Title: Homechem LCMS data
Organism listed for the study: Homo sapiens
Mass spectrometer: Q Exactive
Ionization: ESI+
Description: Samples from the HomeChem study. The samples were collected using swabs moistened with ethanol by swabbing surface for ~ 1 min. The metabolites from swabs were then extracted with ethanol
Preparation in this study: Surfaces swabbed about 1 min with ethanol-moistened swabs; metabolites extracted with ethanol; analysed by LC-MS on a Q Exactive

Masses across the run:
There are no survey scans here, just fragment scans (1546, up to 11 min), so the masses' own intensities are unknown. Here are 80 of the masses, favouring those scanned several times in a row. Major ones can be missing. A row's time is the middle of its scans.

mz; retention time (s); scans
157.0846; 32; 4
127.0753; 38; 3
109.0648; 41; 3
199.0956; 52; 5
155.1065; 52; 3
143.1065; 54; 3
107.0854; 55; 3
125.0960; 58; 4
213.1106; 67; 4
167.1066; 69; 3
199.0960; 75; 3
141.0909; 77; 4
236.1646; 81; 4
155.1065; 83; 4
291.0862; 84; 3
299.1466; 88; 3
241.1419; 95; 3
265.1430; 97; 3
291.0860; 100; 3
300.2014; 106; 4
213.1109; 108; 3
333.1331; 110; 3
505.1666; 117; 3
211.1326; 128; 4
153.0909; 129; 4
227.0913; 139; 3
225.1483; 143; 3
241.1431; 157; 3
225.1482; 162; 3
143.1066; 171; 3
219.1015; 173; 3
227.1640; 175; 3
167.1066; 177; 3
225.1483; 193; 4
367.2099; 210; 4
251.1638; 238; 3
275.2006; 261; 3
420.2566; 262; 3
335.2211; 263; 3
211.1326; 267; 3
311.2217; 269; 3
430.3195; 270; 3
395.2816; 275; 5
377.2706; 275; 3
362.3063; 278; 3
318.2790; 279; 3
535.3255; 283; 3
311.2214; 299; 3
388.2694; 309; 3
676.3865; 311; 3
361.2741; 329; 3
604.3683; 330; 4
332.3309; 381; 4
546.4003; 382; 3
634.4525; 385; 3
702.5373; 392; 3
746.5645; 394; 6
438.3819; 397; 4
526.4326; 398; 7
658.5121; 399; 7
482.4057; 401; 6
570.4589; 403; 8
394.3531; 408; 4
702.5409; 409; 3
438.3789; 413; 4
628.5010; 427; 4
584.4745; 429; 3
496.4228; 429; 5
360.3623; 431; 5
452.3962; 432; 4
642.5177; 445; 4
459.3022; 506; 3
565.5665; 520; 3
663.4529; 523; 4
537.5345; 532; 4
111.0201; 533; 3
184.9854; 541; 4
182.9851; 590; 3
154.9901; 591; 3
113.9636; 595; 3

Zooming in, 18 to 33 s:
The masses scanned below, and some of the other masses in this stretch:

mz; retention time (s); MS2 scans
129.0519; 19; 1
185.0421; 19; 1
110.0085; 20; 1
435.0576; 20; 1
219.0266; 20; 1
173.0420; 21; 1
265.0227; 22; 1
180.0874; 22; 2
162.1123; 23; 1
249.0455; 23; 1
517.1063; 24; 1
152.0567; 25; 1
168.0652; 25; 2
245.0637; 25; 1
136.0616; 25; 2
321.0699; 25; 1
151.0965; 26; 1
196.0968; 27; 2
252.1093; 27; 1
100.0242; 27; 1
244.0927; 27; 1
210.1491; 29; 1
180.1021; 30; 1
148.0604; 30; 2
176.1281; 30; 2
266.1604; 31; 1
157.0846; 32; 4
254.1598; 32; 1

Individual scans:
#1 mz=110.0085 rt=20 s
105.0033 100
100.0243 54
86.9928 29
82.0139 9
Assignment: Probably not a sample metabolite as such: magnesium adduct ion, MgC3H4NO2+. Estimated probability 0.96.

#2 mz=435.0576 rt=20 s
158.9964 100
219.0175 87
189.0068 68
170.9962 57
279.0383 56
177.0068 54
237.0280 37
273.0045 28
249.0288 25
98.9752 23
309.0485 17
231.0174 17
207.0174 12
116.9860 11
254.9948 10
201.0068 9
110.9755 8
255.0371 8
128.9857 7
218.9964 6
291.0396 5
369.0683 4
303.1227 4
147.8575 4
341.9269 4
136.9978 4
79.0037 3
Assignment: Reads as metal adduct ion. Estimated probability 0.52.

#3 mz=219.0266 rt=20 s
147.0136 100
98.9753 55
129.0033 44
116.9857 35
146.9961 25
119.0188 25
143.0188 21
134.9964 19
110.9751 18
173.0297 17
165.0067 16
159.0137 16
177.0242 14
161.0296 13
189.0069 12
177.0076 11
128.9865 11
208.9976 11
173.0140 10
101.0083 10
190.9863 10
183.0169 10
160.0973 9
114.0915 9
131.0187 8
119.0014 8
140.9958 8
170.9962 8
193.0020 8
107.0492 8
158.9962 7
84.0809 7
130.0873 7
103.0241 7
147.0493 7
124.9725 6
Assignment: Small ions: 107.0492 C7H7O+. No formula scored well. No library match.

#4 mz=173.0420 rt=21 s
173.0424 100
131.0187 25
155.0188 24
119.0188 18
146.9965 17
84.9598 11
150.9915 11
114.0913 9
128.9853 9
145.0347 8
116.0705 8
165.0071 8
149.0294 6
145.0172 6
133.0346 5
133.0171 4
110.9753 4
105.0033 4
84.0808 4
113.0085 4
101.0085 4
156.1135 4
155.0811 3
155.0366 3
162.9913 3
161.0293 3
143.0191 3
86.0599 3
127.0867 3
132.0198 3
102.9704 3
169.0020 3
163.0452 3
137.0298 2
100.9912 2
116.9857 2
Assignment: No formula scored well. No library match.

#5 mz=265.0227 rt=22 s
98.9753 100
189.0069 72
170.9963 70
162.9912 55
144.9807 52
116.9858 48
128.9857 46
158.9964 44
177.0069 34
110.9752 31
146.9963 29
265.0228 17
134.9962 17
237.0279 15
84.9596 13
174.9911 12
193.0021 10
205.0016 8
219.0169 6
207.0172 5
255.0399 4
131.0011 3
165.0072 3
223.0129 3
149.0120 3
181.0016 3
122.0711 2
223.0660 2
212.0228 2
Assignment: Probably not a sample metabolite as such: calcium adduct ion, CaC7H13O8+. Estimated probability 0.97.

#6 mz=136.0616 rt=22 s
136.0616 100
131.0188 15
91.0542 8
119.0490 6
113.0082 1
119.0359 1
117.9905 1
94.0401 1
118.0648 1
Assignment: Ion formula C5H6N5+; adduct and structure open.

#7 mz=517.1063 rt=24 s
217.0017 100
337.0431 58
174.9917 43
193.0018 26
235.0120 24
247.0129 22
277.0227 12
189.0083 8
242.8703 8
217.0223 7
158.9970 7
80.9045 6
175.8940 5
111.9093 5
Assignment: Precursor loses C6H12O6 to 337.0431, C12H20O10 to 193.0018. No formula scored well. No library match.

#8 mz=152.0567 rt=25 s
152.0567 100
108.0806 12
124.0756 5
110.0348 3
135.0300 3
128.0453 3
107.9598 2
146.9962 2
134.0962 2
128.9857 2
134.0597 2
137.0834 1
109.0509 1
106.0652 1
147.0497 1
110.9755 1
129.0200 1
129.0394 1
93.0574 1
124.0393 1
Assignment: Precursor loses NH3 to 135.0300. Ion formula C5H6N5O+; adduct and structure open.

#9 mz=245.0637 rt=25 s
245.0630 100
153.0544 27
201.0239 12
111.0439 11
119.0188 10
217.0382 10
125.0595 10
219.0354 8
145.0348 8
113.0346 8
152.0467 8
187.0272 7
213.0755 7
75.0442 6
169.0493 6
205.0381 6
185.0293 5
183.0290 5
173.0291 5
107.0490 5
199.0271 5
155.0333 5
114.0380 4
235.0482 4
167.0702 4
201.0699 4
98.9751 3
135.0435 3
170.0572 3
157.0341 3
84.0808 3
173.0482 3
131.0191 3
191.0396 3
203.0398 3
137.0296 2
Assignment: Small ions: 153.0544 C8H9O3+, 125.0595 C7H9O2+, 113.0346 C4H5N2O2+, 111.0439 C6H7O2+, 75.0442 C3H7O2+. No formula scored well. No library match.

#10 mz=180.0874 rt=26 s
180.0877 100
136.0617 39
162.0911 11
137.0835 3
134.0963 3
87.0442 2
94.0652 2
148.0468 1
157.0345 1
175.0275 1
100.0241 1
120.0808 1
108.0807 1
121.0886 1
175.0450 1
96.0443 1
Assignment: Ion formula probably C7H10N5O+. Estimated probability 0.61.
Possible structures for C7H9N5O [M+H]+ (probability): 29% 2-(6-aminopurin-9-yl)ethanol, Nc1ncnc2c1ncn2CCO; 11% 2-(6-imino-7H-purin-1-yl)ethanol, N=c1c2[nH]cnc2ncn1CCO; 60% other

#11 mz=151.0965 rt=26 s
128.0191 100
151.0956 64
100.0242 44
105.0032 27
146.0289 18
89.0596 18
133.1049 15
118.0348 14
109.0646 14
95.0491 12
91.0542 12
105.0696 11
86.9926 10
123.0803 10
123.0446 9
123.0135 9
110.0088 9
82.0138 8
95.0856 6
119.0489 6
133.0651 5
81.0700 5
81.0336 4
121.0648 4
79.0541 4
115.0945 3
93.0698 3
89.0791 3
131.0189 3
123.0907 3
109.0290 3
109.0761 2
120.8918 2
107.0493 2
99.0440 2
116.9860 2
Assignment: Ion formula C6H15O4+; adduct and structure open. This scan alone may not settle the call. Much of the strong signal is not assigned to this ion.

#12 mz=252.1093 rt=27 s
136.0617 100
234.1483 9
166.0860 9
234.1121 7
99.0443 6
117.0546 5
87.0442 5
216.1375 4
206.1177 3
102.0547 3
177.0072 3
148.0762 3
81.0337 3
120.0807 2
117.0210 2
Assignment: Tentatively Deoxyadenosine, Nc1ncnc2c1ncn2C1CC(O)C(CO)O1 (C10H13N5O3, [M+H]+). Estimated probability 0.54.
Possible structures for C10H13N5O3 [M+H]+ (probability): 54% Deoxyadenosine, Nc1ncnc2c1ncn2C1CC(O)C(CO)O1; 5% 5'-deoxyadenosine, CC1OC(n2cnc3c(N)ncnc32)C(O)C1O; 41% other

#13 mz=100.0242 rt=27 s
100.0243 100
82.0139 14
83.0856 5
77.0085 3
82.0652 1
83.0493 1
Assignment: Precursor loses H2O to 82.0139. No formula scored well. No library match.

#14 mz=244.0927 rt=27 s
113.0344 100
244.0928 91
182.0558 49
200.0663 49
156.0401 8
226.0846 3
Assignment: Ion formula probably C9H14N3O5+. This scan alone may not settle the call. Estimated probability 0.75.

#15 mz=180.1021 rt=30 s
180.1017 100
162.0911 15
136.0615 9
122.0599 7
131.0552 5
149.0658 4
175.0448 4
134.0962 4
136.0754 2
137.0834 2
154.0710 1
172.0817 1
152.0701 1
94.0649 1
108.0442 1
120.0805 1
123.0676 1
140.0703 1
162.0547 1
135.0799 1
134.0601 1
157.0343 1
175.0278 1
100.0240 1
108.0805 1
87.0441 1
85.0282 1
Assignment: Precursor loses H2O to 162.0911, CH2O2 to 134.0962. C10H14NO2+; most likely C10H13NO2 as [M+H]+. No structure assigned. Estimated probability 0.74.
Possible structures for C10H13NO2 [M+H]+ (probability): 6% Maltoxazine, O=C1CCC2=C1N1CCCC1OC2; 4% CC(O)=C1CC(=O)C2=C1CCCN2; 90% other

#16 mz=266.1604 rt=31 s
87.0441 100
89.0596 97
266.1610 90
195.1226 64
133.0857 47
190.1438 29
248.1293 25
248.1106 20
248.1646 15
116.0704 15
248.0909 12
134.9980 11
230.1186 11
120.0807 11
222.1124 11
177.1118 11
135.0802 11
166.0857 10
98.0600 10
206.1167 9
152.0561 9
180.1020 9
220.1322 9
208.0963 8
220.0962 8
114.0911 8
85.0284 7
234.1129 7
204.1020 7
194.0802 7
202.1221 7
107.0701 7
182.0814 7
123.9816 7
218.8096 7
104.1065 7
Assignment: Ion formula probably C11H24NO6+. This scan alone may not settle the call. Estimated probability 0.56.

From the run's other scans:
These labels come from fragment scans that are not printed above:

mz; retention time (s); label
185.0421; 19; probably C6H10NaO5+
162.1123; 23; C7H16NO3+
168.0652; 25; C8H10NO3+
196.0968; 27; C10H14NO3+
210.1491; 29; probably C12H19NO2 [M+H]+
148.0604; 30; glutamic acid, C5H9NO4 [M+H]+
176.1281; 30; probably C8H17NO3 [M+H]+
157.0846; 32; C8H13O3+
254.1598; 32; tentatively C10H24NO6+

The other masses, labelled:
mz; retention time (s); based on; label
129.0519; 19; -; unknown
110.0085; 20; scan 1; probably a magnesium adduct ion
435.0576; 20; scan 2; probably a metal adduct ion
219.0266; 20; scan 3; unknown
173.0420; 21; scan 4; unknown
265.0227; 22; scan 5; probably a calcium adduct ion
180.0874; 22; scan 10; tentatively C7H10N5O+
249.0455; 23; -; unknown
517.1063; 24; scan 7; unknown
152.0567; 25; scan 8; probably C5H6N5O+
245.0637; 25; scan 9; unknown
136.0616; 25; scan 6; probably C5H6N5+
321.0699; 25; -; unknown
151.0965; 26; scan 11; probably C6H15O4+ (the spectrum may be mixed)
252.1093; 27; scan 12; tentatively Deoxyadenosine, C10H13N5O3 [M+H]+
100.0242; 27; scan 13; unknown
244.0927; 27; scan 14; tentatively C9H14N3O5+
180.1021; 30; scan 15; probably C10H13NO2 [M+H]+
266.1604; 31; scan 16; tentatively C11H24NO6+